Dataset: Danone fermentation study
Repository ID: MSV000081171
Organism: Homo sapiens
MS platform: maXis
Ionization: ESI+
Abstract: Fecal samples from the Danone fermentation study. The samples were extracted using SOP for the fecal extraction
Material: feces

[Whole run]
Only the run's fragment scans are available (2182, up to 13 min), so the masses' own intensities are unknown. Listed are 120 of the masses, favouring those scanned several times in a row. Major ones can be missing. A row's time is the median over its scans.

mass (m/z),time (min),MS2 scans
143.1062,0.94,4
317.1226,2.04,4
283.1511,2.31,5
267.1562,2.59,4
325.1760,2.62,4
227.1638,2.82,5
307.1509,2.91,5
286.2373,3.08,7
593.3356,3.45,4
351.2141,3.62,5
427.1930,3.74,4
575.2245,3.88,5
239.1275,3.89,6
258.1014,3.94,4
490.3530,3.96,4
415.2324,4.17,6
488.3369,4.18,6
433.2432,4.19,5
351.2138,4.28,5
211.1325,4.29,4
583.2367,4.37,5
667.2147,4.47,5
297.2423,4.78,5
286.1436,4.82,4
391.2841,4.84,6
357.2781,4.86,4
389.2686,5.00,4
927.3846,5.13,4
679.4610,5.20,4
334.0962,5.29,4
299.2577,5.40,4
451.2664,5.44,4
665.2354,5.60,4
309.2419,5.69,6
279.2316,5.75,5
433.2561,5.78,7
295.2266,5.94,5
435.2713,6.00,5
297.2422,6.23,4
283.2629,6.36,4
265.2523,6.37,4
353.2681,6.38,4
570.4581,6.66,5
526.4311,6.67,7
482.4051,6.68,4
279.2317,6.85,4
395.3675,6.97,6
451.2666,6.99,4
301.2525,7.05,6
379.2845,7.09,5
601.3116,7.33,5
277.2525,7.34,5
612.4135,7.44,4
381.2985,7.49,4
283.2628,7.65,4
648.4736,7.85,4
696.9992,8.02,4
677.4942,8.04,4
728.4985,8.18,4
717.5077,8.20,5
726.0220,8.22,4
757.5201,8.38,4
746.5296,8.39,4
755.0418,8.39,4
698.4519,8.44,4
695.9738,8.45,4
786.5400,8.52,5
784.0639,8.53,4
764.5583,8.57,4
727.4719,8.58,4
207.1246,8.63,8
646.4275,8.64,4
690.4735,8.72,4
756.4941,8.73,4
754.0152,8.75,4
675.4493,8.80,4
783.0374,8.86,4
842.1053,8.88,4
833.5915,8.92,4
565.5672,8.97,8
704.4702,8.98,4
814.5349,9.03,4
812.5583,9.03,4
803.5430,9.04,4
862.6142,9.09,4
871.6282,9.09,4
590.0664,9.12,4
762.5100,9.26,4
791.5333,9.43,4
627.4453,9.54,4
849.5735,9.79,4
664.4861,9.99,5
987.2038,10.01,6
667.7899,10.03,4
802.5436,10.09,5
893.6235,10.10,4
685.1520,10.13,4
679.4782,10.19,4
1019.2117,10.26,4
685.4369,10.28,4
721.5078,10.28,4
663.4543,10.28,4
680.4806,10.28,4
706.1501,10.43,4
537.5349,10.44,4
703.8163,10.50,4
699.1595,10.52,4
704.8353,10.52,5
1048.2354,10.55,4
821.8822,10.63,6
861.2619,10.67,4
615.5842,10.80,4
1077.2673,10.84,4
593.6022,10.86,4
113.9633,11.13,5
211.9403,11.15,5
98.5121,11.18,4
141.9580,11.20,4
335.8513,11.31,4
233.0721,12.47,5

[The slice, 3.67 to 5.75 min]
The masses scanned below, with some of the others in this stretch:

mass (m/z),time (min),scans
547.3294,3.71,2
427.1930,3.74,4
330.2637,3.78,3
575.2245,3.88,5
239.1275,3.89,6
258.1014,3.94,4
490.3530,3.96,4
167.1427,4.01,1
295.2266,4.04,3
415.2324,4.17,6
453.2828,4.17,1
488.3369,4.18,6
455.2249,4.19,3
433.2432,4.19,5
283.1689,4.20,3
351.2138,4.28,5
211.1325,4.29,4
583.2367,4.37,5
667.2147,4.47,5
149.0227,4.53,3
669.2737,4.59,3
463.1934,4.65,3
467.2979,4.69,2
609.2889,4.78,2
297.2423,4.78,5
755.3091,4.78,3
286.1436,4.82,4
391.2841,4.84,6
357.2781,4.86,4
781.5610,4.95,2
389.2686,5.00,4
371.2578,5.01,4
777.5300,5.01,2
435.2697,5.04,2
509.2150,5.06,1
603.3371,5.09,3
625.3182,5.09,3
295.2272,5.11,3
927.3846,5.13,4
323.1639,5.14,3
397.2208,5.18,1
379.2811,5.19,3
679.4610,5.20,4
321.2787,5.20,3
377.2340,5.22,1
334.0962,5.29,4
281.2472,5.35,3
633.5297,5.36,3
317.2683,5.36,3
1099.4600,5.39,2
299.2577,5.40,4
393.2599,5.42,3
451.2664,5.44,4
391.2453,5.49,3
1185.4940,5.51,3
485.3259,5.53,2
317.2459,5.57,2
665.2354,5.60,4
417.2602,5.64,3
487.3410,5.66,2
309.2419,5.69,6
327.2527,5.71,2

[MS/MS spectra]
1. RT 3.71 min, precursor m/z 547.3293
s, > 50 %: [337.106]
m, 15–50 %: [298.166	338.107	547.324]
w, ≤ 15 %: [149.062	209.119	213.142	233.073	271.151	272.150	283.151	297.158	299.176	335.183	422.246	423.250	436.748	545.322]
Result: Best ion formula, uncertain: C32H43N4O4+. This scan alone may not settle the call.

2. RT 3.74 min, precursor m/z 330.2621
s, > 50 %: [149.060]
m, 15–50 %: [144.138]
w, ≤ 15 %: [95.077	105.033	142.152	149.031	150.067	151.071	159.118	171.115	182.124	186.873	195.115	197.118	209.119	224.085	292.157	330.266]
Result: The ion is C18H36NO4+. This scan alone may not settle the call.

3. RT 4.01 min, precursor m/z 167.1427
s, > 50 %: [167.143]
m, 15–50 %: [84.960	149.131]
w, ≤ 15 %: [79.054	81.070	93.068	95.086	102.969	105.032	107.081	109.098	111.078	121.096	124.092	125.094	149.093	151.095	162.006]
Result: The ion is C11H19O+.

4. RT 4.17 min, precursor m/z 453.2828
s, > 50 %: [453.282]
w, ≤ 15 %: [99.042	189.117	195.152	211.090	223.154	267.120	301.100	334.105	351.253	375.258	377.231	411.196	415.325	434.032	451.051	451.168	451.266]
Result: Formula: undetermined. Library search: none.

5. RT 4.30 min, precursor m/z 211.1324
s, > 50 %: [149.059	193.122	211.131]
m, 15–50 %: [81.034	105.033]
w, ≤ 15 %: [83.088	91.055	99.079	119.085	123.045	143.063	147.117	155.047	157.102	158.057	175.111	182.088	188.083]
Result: The ion is C12H19O3+.
Peak formulas, by exact mass: 81.034 C5H5O+ (loss of C7H14O2) | 105.033 C7H5O+ | 119.085 C9H11+ (loss of C3H8O3) | 123.045 C7H7O2+ (loss of C5H12O) | 147.117 C11H15+ (loss of CH2O2 + H2O) | 149.059 C9H9O2+ | 175.111 C12H15O+ (loss of 2 H2O) | 193.122 C12H17O2+ (loss of H2O) | 211.131 precursor

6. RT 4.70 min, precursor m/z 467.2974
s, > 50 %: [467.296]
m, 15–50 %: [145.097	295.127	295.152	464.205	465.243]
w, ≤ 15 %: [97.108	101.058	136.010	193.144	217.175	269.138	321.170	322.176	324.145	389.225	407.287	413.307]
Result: Low-mass fragments fit 145.097 C6H13N2O2+. Formula: undetermined. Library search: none.

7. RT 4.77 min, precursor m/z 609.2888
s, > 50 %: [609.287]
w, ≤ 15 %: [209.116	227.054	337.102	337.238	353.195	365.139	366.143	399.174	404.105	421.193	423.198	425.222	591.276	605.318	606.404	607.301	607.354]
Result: [M+Na]+ of C30H42N4O8; a weak lead is zetomipzomib, COc1ccc(C(O)C(NC(=O)C(C)NC(=O)CN2CCOCC2)C(=O)NC(CC2=CCCC2)C(=O)C2(C)CO2)cc1 or something close to it.
Peak formulas, by exact mass: 365.139 C22H21O5+ | 404.105 C16H19N3NaO8+ | 421.193 C19H30N2NaO7+ (loss of C11H12N2O) | 425.222 C28H29N2O2+ | 591.276 C30H40N4NaO7+ (loss of H2O) | 609.287 precursor

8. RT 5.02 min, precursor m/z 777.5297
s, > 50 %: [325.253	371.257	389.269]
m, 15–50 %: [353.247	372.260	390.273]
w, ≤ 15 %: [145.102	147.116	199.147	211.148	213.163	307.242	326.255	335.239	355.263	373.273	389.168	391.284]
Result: The ion is C48H73O8+. Likely class: Steroids and steroid derivatives.
Peak formulas, by exact mass: 147.116 C11H15+ | 213.163 C16H21+ | 307.242 C23H31+ | 325.253 C23H33O+ | 353.247 C24H33O2+ | 355.263 C24H35O2+ | 371.257 C24H35O3+ | 373.273 C24H37O3+ | 389.269 C24H37O4+ | 391.284 C24H39O4+

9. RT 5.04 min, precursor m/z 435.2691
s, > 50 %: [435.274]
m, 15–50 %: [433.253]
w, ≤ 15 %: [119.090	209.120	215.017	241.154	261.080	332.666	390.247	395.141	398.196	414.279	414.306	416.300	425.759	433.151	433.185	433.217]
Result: Neutral losses: CH3NO to 390.247. Formula: undetermined. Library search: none.

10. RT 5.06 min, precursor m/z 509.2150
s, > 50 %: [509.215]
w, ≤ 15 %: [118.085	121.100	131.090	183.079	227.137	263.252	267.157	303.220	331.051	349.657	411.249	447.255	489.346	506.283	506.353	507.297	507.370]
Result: Formula: undetermined. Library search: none.

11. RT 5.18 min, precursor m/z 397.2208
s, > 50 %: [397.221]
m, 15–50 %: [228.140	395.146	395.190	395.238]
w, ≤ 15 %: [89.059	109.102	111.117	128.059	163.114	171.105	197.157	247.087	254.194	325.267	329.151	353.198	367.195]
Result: Low-mass fragments fit 111.117 C8H15+, 89.059 C4H9O2+. Often a marker: 89.059 (polyethylene glycol unit); isomers are possible. Formula: undetermined. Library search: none.

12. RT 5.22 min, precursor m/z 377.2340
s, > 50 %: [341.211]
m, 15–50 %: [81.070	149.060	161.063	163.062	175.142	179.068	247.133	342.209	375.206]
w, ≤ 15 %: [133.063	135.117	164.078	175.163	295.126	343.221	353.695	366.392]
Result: Low-mass fragments fit 135.117 C10H15+, 81.070 C6H9+. Formula: undetermined. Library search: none.

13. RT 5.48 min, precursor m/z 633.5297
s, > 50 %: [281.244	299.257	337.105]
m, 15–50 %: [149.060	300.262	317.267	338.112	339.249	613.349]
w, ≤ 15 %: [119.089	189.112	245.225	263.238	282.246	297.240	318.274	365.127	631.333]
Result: The ion is C36H73O8+. This scan alone may not settle the call.

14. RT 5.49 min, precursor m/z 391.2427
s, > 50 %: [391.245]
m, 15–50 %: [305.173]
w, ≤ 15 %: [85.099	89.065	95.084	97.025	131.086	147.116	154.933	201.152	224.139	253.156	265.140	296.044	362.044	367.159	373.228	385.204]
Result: Low-mass fragments fit 131.086 C10H11+. Formula: undetermined. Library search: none.

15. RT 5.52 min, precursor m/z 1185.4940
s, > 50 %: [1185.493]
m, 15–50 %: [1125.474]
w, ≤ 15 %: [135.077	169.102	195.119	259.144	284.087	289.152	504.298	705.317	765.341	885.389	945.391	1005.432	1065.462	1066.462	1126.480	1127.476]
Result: Neutral losses: C2H4O2 to 1125.474, C6H12O6 to 1005.432. Formula: undetermined. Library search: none.

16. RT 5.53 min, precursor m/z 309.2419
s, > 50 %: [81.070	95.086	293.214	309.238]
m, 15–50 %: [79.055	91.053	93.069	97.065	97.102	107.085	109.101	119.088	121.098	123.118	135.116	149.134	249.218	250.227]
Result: Low-mass fragments fit 135.116 C10H15+, 109.101 C8H13+, 107.085 C8H11+, 97.065 C6H9O+, 95.086 C7H11+, 93.069 C7H9+, 81.070 C6H9+. Formula: undetermined. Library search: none.

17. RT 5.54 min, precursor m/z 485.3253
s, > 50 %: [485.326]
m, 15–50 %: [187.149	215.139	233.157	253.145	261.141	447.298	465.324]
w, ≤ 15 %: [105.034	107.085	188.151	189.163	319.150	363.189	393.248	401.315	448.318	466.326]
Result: The ion is C30H45O5+. This scan alone may not settle the call.

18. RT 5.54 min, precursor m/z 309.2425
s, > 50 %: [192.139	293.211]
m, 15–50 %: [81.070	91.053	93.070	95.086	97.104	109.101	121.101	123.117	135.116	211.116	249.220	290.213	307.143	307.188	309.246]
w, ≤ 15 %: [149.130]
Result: Best ion formula, uncertain: C19H33O3+.

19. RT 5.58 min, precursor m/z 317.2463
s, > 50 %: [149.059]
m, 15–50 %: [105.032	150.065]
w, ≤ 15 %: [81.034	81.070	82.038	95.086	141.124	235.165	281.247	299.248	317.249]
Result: The ion is C21H33O2+. This scan alone may not settle the call.
Peak formulas, by exact mass: 81.034 C5H5O+ | 149.059 C9H9O2+ (loss of C12H24) | 317.249 precursor

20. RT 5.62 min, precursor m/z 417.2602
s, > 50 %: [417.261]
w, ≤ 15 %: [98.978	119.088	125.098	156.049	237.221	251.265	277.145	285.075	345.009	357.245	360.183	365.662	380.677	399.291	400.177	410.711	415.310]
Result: Best ion formula, uncertain: C23H38NaO5+. This scan alone may not settle the call.

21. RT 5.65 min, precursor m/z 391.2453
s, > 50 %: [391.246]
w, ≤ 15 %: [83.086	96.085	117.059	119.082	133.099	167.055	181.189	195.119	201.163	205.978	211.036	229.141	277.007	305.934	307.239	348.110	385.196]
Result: Best ion formula, uncertain: C21H36NaO5+. This scan alone may not settle the call.

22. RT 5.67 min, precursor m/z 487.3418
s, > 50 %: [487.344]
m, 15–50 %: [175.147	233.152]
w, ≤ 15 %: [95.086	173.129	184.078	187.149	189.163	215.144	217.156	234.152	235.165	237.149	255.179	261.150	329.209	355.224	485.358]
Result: Formula: undetermined. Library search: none.

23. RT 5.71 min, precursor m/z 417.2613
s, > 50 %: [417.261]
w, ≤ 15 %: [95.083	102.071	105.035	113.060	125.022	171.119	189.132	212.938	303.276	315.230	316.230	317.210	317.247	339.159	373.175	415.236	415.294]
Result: Best ion formula, uncertain: C23H38NaO5+. This scan alone may not settle the call.

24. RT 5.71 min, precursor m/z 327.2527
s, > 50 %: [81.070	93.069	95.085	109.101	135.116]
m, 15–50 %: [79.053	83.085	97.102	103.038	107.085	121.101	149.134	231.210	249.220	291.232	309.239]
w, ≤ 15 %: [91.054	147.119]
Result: C19H35O4+; most likely C19H34O4 as [M+H]+. No structure assigned. Likely class: Fatty Acyls.
Peak formulas, by exact mass: 79.053 C6H7+ | 81.070 C6H9+ | 83.085 C6H11+ | 91.054 C7H7+ | 93.069 C7H9+ | 95.085 C7H11+ | 103.038 C4H7O3+ | 107.085 C8H11+ | 109.101 C8H13+ | 121.101 C9H13+ | 135.116 C10H15+ (loss of C9H20O4) | 231.210 C17H27+ | 249.220 C17H29O+ (loss of C2H6O3) | 291.232 C19H31O2+ (loss of 2 H2O)

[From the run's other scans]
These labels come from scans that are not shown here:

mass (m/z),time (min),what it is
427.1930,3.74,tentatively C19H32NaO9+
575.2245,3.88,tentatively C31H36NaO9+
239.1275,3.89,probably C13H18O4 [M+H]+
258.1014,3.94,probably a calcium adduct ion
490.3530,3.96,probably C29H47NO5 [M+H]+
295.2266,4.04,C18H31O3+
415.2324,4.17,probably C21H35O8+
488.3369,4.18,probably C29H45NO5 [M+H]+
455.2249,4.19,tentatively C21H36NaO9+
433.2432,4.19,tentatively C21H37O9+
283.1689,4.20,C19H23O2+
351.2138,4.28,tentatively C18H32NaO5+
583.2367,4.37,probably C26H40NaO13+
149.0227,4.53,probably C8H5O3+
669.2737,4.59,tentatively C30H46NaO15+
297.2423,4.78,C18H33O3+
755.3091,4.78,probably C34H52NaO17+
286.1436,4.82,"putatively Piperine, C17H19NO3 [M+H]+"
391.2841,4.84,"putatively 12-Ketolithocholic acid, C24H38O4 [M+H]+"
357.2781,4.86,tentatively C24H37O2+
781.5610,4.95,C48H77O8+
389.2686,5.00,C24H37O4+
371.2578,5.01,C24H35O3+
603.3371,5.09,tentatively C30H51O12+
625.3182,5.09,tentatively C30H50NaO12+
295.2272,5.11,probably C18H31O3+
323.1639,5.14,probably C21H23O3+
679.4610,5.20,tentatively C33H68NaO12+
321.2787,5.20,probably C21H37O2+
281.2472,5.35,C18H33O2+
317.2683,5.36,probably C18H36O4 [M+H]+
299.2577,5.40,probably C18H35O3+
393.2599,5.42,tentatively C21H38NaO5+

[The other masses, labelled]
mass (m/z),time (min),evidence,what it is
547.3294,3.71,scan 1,tentatively C32H43N4O4+
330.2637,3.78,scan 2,probably C18H36NO4+
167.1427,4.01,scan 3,probably C11H19O+
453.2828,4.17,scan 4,unknown
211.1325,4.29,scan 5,C12H19O3+
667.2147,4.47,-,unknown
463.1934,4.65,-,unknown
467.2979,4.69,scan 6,unknown
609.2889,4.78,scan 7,"tentatively zetomipzomib or an isomer, C30H42N4O8 [M+Na]+"
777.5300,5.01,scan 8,C48H73O8+
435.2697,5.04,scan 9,unknown
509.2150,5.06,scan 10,unknown
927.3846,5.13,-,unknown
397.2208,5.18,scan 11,unknown
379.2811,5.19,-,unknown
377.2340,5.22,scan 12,unknown
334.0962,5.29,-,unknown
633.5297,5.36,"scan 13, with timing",probably [2M+H]+ of the molecule that gives 317.2683 (C18H36O4)
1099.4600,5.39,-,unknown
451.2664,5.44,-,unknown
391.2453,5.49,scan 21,tentatively C21H36NaO5+
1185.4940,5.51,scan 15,unknown
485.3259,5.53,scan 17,probably C30H45O5+
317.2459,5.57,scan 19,probably C21H33O2+
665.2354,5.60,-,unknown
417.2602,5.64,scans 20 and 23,tentatively C23H38NaO5+
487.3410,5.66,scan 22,unknown
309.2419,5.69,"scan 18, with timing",probably [M+H-H2O]+ of the molecule that gives 327.2527 (C19H34O4)
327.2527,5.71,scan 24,probably C19H34O4 [M+H]+

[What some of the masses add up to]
- At 5.36 min, 2 masses probably come from one molecule, C18H36O4: 317.2683 [M+H]+ and 633.5297 [2M+H]+.
- At 5.71 min, 2 masses probably come from one molecule, C19H34O4: 327.2527 [M+H]+ and 309.2419 [M+H-H2O]+.